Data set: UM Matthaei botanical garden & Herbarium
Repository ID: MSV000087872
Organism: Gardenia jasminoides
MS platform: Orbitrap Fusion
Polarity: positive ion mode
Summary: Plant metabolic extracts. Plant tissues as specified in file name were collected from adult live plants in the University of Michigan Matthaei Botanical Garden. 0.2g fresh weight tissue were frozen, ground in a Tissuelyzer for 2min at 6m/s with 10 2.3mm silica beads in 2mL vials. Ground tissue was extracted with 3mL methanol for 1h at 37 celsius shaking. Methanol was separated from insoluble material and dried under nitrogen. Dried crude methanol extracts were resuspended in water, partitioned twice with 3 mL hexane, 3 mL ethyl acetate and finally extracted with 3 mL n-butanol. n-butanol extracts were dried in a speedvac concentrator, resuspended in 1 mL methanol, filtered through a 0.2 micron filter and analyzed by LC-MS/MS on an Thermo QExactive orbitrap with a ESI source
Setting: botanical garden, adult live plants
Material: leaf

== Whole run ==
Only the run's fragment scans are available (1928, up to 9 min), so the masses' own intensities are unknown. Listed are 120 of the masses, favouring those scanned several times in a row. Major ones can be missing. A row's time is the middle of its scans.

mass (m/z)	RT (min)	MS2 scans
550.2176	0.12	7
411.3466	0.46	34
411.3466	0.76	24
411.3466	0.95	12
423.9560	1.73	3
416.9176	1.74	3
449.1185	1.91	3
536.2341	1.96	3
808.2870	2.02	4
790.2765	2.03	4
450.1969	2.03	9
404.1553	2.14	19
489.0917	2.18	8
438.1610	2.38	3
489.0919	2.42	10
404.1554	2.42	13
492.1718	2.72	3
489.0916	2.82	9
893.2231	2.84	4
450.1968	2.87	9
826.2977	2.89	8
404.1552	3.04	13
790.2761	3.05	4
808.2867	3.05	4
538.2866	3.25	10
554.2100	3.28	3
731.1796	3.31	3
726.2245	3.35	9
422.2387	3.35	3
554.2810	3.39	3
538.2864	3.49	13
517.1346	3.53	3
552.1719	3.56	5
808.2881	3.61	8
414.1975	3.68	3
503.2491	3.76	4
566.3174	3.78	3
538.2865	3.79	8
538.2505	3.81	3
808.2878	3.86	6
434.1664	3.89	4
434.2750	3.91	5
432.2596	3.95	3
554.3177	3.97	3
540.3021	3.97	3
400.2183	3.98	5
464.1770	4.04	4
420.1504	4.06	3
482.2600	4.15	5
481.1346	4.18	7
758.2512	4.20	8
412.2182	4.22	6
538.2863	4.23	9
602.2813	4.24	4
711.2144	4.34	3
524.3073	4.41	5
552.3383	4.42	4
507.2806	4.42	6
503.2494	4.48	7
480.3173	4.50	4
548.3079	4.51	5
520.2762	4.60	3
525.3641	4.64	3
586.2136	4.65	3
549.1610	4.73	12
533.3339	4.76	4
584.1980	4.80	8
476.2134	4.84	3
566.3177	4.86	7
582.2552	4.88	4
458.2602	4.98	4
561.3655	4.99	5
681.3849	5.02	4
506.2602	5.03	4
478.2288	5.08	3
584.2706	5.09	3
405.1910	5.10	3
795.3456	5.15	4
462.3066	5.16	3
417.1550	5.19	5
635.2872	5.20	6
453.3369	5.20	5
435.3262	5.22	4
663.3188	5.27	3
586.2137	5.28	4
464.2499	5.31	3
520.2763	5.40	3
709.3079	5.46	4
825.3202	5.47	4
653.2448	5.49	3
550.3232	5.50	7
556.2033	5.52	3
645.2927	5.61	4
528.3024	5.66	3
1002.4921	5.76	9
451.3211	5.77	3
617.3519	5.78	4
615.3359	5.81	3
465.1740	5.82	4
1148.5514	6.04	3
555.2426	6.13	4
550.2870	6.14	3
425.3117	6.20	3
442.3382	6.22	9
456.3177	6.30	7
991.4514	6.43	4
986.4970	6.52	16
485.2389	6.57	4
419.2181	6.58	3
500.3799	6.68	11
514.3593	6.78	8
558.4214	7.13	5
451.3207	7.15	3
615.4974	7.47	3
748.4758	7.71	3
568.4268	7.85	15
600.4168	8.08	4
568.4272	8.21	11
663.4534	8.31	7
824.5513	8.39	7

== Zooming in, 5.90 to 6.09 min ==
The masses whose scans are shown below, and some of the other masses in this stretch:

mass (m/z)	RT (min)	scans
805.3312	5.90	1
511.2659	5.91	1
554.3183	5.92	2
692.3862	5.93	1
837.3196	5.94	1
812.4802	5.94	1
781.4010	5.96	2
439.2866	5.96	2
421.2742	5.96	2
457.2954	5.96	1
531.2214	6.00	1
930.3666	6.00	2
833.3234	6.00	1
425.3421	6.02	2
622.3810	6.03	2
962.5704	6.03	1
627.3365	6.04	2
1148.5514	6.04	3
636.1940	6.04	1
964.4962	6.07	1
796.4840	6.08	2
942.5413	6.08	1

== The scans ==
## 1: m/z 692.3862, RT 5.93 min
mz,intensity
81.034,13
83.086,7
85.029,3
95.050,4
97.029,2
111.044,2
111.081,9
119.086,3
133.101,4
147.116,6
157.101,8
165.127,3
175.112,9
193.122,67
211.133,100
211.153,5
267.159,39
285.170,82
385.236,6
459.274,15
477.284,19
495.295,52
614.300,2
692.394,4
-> Probably MGDG 24:4;O4, C33H54O14, as [M+NH4]+. Confidence 0.80.
Assigned peaks: 495.295 = C27H43O8+ | 285.170 = C15H25O5+ | 267.159 = C15H23O4+ | 211.133 = C12H19O3+ | 193.122 = C12H17O2+ | 175.112 = C12H15O+ | 157.101 = C12H13+ | 147.116 = C11H15+ | 111.081 = C7H11O+ | 95.050 = C6H7O+ | 83.086 = C6H11+ | 81.034 = C5H5O+

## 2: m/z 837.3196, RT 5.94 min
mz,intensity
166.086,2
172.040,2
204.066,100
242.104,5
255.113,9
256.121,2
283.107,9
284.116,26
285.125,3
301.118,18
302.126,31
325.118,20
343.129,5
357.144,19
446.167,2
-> Tentative composition C41H49N4O15+. Confidence 0.74.
Assigned peaks: 357.144 = C19H21N2O5+ | 343.129 = C18H19N2O5+ | 325.118 = C18H17N2O4+ | 302.126 = C16H18N2O4+• | 301.118 = C16H17N2O4+ | 284.116 = C16H16N2O3+• | 283.107 = C16H15N2O3+ | 255.113 = C15H15N2O2+ | 204.066 = C11H10NO3+

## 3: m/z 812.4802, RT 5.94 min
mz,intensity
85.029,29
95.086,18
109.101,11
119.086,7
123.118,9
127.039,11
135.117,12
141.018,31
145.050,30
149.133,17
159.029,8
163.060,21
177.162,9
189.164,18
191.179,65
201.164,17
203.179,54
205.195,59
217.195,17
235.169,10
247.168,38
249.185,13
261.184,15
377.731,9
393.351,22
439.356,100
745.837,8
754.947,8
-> Ion C42H70NO14+, likely [M+NH4]+ of C42H66O14; structure open. Confidence 0.98. Class: Prenol lipids.
Chance of each structure for C42H66O14 [M+NH4]+: Calendulaglycoside E, CC1(C)CCC2(C(=O)O)CCC3(C)C(=CCC4C5(C)CCC(OC6OC(C(=O)O)C(OC7OC(CO)C(O)C(O)C7O)C(O)C6O)C(C)(C)C5CCC43C)C2C1 (7%) | CC1(C)CCC2(C(=O)O)CCC3(C)C(=CCC4C5(C)CCC(OC6OC(CO)C(O)C(O)C6OC6OC(C(=O)O)C(O)C(O)C6O)C(C)(C)C5CCC43C)C2C1 (4%) | something else (89%)
Assigned peaks: 439.356 = C30H47O2+ | 393.351 = C29H45+ | 261.184 = C17H25O2+ | 249.185 = C16H25O2+ | 235.169 = C15H23O2+ | 217.195 = C16H25+ | 205.195 = C15H25+ | 203.179 = C15H23+ | 201.164 = C15H21+ | 191.179 = C14H23+ | 189.164 = C14H21+ | 163.060 = C6H11O5+ | 159.029 = C6H7O5+ | 149.133 = C11H17+ | 145.050 = C6H9O4+ | 141.018 = C6H5O4+ | 135.117 = C10H15+ | 127.039 = C6H7O3+ | 123.118 = C9H15+ | 119.086 = C9H11+ | 109.101 = C8H13+ | 95.086 = C7H11+ | 85.029 = C4H5O2+

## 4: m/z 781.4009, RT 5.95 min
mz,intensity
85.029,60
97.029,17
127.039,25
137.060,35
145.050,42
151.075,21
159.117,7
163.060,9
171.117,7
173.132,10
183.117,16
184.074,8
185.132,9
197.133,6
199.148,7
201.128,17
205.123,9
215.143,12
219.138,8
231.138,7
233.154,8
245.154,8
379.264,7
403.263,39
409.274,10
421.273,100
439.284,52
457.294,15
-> Ion C40H61O15+, likely [M+H]+ of C40H60O15; structure open. Confidence 0.82. Class: Steroids and steroid derivatives.
Assigned peaks: 457.294 = C28H41O5+ | 439.284 = C28H39O4+ | 421.273 = C28H37O3+ | 409.274 = C27H37O3+ | 403.263 = C28H35O2+ | 379.264 = C26H35O2+ | 245.154 = C16H21O2+ | 233.154 = C15H21O2+ | 231.138 = C15H19O2+ | 219.138 = C14H19O2+ | 215.143 = C15H19O+ | 205.123 = C13H17O2+ | 201.128 = C14H17O+ | 199.148 = C15H19+ | 197.133 = C15H17+ | 185.132 = C14H17+ | 183.117 = C14H15+ | 173.132 = C13H17+ | 171.117 = C13H15+ | 163.060 = C6H11O5+ | 159.117 = C12H15+ | 151.075 = C9H11O2+ | 145.050 = C6H9O4+ | 137.060 = C8H9O2+ | 127.039 = C6H7O3+ | 97.029 = C5H5O2+ | 85.029 = C4H5O2+

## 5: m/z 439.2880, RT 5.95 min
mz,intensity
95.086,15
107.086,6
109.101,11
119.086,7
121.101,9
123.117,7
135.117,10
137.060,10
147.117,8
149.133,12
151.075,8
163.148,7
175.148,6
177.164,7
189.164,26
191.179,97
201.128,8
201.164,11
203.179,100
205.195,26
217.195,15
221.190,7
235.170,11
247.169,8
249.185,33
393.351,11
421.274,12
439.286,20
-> Candidate ion formulas, none certain: C25H43O4S+ 0.69. If C25H43O4S+: assigned product ions: 249.185 C16H25O2+, 247.169 C16H23O2+, 235.170 C15H23O2+, 221.190 C15H25O+, 217.195 C16H25+, 205.195 C15H25+, 203.179 C15H23+, 201.164 C15H21+, 201.128 C14H17O+, 191.179 C14H23+, 189.164 C14H21+, 177.164 C13H21+, 175.148 C13H19+, 163.148 C12H19+, 151.075 C9H11O2+, 149.133 C11H17+, 147.117 C11H15+, 137.060 C8H9O2+, 135.117 C10H15+, 123.117 C9H15+, 121.101 C9H13+, 119.086 C9H11+, 109.101 C8H13+, 107.086 C8H11+, 95.086 C7H11+. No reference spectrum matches.

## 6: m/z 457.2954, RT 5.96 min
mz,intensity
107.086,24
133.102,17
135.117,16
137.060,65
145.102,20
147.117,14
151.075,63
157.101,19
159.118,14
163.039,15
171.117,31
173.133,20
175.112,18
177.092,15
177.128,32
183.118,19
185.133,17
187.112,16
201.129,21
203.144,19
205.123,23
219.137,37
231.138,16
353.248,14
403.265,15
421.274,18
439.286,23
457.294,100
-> Ion formula C28H41O5+; adduct and structure open. Confidence 0.99.
Assigned peaks: 457.294 = C28H41O5+ precursor | 439.286 = C28H39O4+ (H2O lost) | 421.274 = C28H37O3+ (2 H2O lost) | 353.248 = C24H33O2+ | 231.138 = C15H19O2+ | 219.137 = C14H19O2+ | 205.123 = C13H17O2+ | 203.144 = C14H19O+ | 187.112 = C13H15O+ | 185.133 = C14H17+ | 177.128 = C12H17O+ | 177.092 = C11H13O2+ | 175.112 = C12H15O+ | 173.133 = C13H17+ | 171.117 = C13H15+ | 163.039 = C9H7O3+ | 159.118 = C12H15+ | 157.101 = C12H13+ | 151.075 = C9H11O2+ | 147.117 = C11H15+ | 145.102 = C11H13+ | 137.060 = C8H9O2+ | 135.117 = C10H15+ | 133.102 = C10H13+ | 107.086 = C8H11+

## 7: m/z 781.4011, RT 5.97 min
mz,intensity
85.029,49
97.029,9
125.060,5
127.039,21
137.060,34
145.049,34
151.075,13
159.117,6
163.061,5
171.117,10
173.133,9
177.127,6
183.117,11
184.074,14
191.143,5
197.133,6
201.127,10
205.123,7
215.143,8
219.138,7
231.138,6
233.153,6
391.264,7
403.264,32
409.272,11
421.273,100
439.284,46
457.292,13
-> Ion C40H61O15+, likely [M+H]+ of C40H60O15; structure open. Confidence 0.82. Class: Steroids and steroid derivatives.
Assigned peaks: 439.284 = C28H39O4+ | 421.273 = C28H37O3+ | 403.264 = C28H35O2+ | 391.264 = C27H35O2+ | 233.153 = C15H21O2+ | 231.138 = C15H19O2+ | 219.138 = C14H19O2+ | 215.143 = C15H19O+ | 205.123 = C13H17O2+ | 201.127 = C14H17O+ | 197.133 = C15H17+ | 191.143 = C13H19O+ | 183.117 = C14H15+ | 177.127 = C12H17O+ | 173.133 = C13H17+ | 171.117 = C13H15+ | 163.061 = C6H11O5+ | 159.117 = C12H15+ | 151.075 = C9H11O2+ | 145.049 = C6H9O4+ | 137.060 = C8H9O2+ | 127.039 = C6H7O3+ | 125.060 = C7H9O2+ | 97.029 = C5H5O2+ | 85.029 = C4H5O2+

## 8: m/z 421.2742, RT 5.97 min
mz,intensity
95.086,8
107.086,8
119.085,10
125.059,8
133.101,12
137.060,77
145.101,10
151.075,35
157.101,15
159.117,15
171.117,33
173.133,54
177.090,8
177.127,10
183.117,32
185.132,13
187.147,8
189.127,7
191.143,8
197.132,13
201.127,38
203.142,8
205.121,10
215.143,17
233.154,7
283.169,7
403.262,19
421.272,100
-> Ion formula C28H37O3+; adduct and structure open. Confidence 1.00.
Assigned peaks: 421.272 = C28H37O3+ precursor | 283.169 = C19H23O2+ | 233.154 = C15H21O2+ | 215.143 = C15H19O+ | 203.142 = C14H19O+ | 201.127 = C14H17O+ | 197.132 = C15H17+ | 191.143 = C13H19O+ | 189.127 = C13H17O+ | 187.147 = C14H19+ | 185.132 = C14H17+ | 183.117 = C14H15+ | 177.127 = C12H17O+ | 177.090 = C11H13O2+ | 173.133 = C13H17+ | 171.117 = C13H15+ | 159.117 = C12H15+ | 157.101 = C12H13+ | 151.075 = C9H11O2+ | 145.101 = C11H13+ | 137.060 = C8H9O2+ | 133.101 = C10H13+ | 125.059 = C7H9O2+ | 119.085 = C9H11+ | 107.086 = C8H11+ | 95.086 = C7H11+

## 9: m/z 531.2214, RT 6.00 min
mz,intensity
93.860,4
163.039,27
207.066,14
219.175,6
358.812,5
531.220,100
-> Candidate ion formulas, none certain: C21H40O13P+ 0.10. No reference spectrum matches.

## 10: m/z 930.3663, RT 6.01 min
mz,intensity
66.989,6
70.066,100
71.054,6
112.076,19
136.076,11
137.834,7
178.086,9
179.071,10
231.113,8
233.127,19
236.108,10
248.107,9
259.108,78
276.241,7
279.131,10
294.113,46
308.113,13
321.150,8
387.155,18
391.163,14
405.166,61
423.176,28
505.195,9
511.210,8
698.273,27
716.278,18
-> Small ions: 136.076 C8H10NO+, 112.076 C6H10NO+. Formula: undetermined. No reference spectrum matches.

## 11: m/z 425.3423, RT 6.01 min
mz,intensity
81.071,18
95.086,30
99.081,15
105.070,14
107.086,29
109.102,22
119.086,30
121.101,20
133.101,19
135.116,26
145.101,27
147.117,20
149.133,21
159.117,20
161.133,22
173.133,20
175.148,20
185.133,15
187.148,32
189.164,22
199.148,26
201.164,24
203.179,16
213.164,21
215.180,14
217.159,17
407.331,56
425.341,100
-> Ion formula C29H45O2+; adduct and structure open. Confidence 1.00.
Assigned peaks: 425.341 = C29H45O2+ precursor | 407.331 = C29H43O+ (H2O lost) | 217.159 = C15H21O+ | 215.180 = C16H23+ | 213.164 = C16H21+ | 203.179 = C15H23+ | 201.164 = C15H21+ | 199.148 = C15H19+ | 189.164 = C14H21+ | 187.148 = C14H19+ | 185.133 = C14H17+ | 175.148 = C13H19+ | 173.133 = C13H17+ | 161.133 = C12H17+ | 159.117 = C12H15+ | 149.133 = C11H17+ | 147.117 = C11H15+ | 145.101 = C11H13+ | 135.116 = C10H15+ | 133.101 = C10H13+ | 121.101 = C9H13+ | 119.086 = C9H11+ | 109.102 = C8H13+ | 107.086 = C8H11+ | 105.070 = C8H9+ | 99.081 = C6H11O+ | 95.086 = C7H11+ | 81.071 = C6H9+

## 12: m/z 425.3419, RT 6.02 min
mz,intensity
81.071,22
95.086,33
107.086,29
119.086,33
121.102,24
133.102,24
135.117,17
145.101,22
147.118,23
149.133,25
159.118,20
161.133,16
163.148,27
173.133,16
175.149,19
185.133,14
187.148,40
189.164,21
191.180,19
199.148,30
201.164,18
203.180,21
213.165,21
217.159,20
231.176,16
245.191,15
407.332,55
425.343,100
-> Ion formula C29H45O2+; adduct and structure open. Confidence 1.00.
Assigned peaks: 425.343 = C29H45O2+ precursor | 407.332 = C29H43O+ (H2O lost) | 245.191 = C17H25O+ | 217.159 = C15H21O+ | 213.165 = C16H21+ | 203.180 = C15H23+ | 201.164 = C15H21+ | 199.148 = C15H19+ | 191.180 = C14H23+ | 189.164 = C14H21+ | 187.148 = C14H19+ | 185.133 = C14H17+ | 175.149 = C13H19+ | 173.133 = C13H17+ | 163.148 = C12H19+ | 161.133 = C12H17+ | 159.118 = C12H15+ | 149.133 = C11H17+ | 147.118 = C11H15+ | 145.101 = C11H13+ | 135.117 = C10H15+ | 133.102 = C10H13+ | 121.102 = C9H13+ | 119.086 = C9H11+ | 107.086 = C8H11+ | 95.086 = C7H11+ | 81.071 = C6H9+

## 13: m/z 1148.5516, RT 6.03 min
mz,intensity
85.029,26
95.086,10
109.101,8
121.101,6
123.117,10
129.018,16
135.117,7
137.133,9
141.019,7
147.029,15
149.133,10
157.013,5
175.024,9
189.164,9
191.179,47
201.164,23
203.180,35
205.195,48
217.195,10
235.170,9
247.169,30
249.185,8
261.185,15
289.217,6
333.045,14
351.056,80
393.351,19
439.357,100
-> Tentative composition C54H86NO25+. Another ion of the same compound would help confirm this. Confidence 0.86.
Assigned peaks: 439.357 = C30H47O2+ | 393.351 = C29H45+ | 351.056 = C12H15O12+ | 333.045 = C12H13O11+ | 289.217 = C19H29O2+ | 261.185 = C17H25O2+ | 249.185 = C16H25O2+ | 247.169 = C16H23O2+ | 235.170 = C15H23O2+ | 217.195 = C16H25+ | 205.195 = C15H25+ | 203.180 = C15H23+ | 201.164 = C15H21+ | 191.179 = C14H23+ | 189.164 = C14H21+ | 175.024 = C6H7O6+ | 157.013 = C6H5O5+ | 149.133 = C11H17+ | 147.029 = C5H7O5+ | 141.019 = C6H5O4+ | 137.133 = C10H17+ | 135.117 = C10H15+ | 129.018 = C5H5O4+ | 123.117 = C9H15+ | 121.101 = C9H13+ | 109.101 = C8H13+ | 95.086 = C7H11+ | 85.029 = C4H5O2+

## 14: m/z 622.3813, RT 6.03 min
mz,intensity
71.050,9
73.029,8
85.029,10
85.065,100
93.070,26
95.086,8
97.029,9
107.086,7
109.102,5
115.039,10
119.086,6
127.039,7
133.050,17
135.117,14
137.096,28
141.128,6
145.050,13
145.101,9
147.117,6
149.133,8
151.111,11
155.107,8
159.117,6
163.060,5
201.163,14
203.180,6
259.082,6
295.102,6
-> Ion C30H56NO12+, likely [M+NH4]+ of C30H52O12; structure open. Confidence 0.92.
Assigned peaks: 295.102 = C11H19O9+ | 259.082 = C11H15O7+ | 203.180 = C15H23+ | 201.163 = C15H21+ | 163.060 = C6H11O5+ | 159.117 = C12H15+ | 155.107 = C9H15O2+ | 151.111 = C10H15O+ | 149.133 = C11H17+ | 147.117 = C11H15+ | 145.101 = C11H13+ | 145.050 = C6H9O4+ | 141.128 = C9H17O+ | 137.096 = C9H13O+ | 135.117 = C10H15+ | 133.050 = C5H9O4+ | 127.039 = C6H7O3+ | 119.086 = C9H11+ | 115.039 = C5H7O3+ | 109.102 = C8H13+ | 107.086 = C8H11+ | 97.029 = C5H5O2+ | 95.086 = C7H11+ | 93.070 = C7H9+ | 85.065 = C5H9O+ | 85.029 = C4H5O2+ | 73.029 = C3H5O2+ | 71.050 = C4H7O+

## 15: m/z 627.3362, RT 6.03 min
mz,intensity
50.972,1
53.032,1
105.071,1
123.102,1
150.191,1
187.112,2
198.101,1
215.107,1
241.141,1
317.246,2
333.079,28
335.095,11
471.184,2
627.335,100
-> Elutes with scan 14, and the two masses fit one molecule, C30H52O12, as [M+NH4]+ there and [M+Na]+ here. The ion is then C30H52NaO12+.
Assigned peaks: 627.335 = C30H52NaO12+ precursor | 471.184 = C20H32NaO11+ | 335.095 = C11H20NaO10+ | 333.079 = C11H18NaO10+ | 317.246 = C19H34NaO2+ | 241.141 = C11H22NaO4+ | 215.107 = C14H15O2+ | 187.112 = C13H15O+

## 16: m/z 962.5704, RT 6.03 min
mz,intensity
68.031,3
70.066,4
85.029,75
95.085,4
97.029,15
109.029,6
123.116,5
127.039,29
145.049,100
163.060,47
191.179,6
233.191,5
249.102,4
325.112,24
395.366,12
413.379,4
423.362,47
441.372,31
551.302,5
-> Ion C48H84NO18+, likely [M+NH4]+ of C48H80O18; structure open. Confidence 0.89.
Assigned peaks: 441.372 = C30H49O2+ | 423.362 = C30H47O+ | 395.366 = C29H47+ | 325.112 = C12H21O10+ | 233.191 = C16H25O+ | 191.179 = C14H23+ | 163.060 = C6H11O5+ | 145.049 = C6H9O4+ | 127.039 = C6H7O3+ | 123.116 = C9H15+ | 109.029 = C6H5O2+ | 97.029 = C5H5O2+ | 85.029 = C4H5O2+

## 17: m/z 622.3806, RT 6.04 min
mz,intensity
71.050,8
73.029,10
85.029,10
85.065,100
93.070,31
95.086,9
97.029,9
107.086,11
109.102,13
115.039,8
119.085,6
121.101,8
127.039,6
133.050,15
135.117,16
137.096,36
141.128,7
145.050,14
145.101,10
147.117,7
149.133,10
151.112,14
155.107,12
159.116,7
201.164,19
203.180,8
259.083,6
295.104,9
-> Ion C30H56NO12+, likely [M+NH4]+ of C30H52O12; structure open. Confidence 0.92.
Assigned peaks: 203.180 = C15H23+ | 201.164 = C15H21+ | 159.116 = C12H15+ | 155.107 = C9H15O2+ | 151.112 = C10H15O+ | 149.133 = C11H17+ | 147.117 = C11H15+ | 145.101 = C11H13+ | 145.050 = C6H9O4+ | 141.128 = C9H17O+ | 137.096 = C9H13O+ | 135.117 = C10H15+ | 133.050 = C5H9O4+ | 127.039 = C6H7O3+ | 121.101 = C9H13+ | 119.085 = C9H11+ | 115.039 = C5H7O3+ | 109.102 = C8H13+ | 107.086 = C8H11+ | 97.029 = C5H5O2+ | 95.086 = C7H11+ | 93.070 = C7H9+ | 85.065 = C5H9O+ | 85.029 = C4H5O2+ | 73.029 = C3H5O2+ | 71.050 = C4H7O+

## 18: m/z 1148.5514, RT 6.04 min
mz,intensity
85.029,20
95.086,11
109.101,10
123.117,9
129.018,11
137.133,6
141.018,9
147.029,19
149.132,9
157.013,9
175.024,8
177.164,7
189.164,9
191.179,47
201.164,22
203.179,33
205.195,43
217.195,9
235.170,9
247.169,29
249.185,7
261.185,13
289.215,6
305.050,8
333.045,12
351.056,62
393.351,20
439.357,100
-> Tentative composition C54H86NO25+. Another ion of the same compound would help confirm this. Confidence 0.87.
Assigned peaks: 439.357 = C30H47O2+ | 393.351 = C29H45+ | 351.056 = C12H15O12+ | 333.045 = C12H13O11+ | 305.050 = C11H13O10+ | 261.185 = C17H25O2+ | 249.185 = C16H25O2+ | 247.169 = C16H23O2+ | 235.170 = C15H23O2+ | 217.195 = C16H25+ | 205.195 = C15H25+ | 203.179 = C15H23+ | 201.164 = C15H21+ | 191.179 = C14H23+ | 189.164 = C14H21+ | 177.164 = C13H21+ | 175.024 = C6H7O6+ | 157.013 = C6H5O5+ | 149.132 = C11H17+ | 147.029 = C5H7O5+ | 141.018 = C6H5O4+ | 137.133 = C10H17+ | 129.018 = C5H5O4+ | 123.117 = C9H15+ | 109.101 = C8H13+ | 95.086 = C7H11+ | 85.029 = C4H5O2+

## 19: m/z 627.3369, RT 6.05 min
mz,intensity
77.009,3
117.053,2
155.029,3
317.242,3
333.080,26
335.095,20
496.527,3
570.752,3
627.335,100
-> Appears at about the same time as scan 14, and the two masses fit one molecule, C30H52O12, as [M+NH4]+ there and [M+Na]+ here. The ion is then C30H52NaO12+.
Assigned peaks: 627.335 = C30H52NaO12+ precursor | 335.095 = C11H20NaO10+ | 333.080 = C11H18NaO10+

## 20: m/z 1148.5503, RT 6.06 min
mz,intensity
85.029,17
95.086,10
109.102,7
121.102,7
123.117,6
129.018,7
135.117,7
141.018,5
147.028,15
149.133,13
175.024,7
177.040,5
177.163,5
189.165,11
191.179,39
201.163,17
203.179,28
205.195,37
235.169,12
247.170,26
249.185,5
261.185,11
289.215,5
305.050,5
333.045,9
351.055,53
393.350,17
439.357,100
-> Tentative composition C54H86NO25+. Another ion of the same compound would help confirm this. Confidence 0.88.
Assigned peaks: 439.357 = C30H47O2+ | 393.350 = C29H45+ | 351.055 = C12H15O12+ | 333.045 = C12H13O11+ | 305.050 = C11H13O10+ | 261.185 = C17H25O2+ | 249.185 = C16H25O2+ | 247.170 = C16H23O2+ | 235.169 = C15H23O2+ | 205.195 = C15H25+ | 203.179 = C15H23+ | 201.163 = C15H21+ | 191.179 = C14H23+ | 189.165 = C14H21+ | 177.163 = C13H21+ | 177.040 = C6H9O6+ | 175.024 = C6H7O6+ | 149.133 = C11H17+ | 147.028 = C5H7O5+ | 141.018 = C6H5O4+ | 135.117 = C10H15+ | 129.018 = C5H5O4+ | 123.117 = C9H15+ | 121.102 = C9H13+ | 109.102 = C8H13+ | 95.086 = C7H11+ | 85.029 = C4H5O2+

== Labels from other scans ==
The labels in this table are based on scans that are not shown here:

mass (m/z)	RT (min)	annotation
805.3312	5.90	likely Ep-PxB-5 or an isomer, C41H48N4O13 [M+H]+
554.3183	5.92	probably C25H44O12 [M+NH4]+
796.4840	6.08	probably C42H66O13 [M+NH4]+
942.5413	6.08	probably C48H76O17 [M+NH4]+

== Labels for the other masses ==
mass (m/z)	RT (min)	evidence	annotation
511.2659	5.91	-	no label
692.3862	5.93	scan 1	likely MGDG 24:4;O4, C33H54O14 [M+NH4]+
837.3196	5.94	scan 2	tentatively C41H49N4O15+
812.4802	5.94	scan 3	probably C42H66O14 [M+NH4]+
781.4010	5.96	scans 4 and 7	probably C40H60O15 [M+H]+
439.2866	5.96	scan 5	no label
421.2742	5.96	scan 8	C28H37O3+
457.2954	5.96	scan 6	C28H41O5+
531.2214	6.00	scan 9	no label
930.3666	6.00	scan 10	no label
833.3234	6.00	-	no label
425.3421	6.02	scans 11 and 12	C29H45O2+
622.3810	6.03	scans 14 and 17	probably C30H52O12 [M+NH4]+
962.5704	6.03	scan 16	probably C48H80O18 [M+NH4]+
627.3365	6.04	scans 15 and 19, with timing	probably [M+Na]+ of the molecule that gives 622.3810 (C30H52O12)
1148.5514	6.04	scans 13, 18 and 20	tentatively C54H86NO25+
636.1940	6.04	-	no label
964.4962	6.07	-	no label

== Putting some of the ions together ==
- At 6.03 min, 2 masses probably come from one molecule, C30H52O12: 622.3810 [M+NH4]+ and 627.3365 [M+Na]+.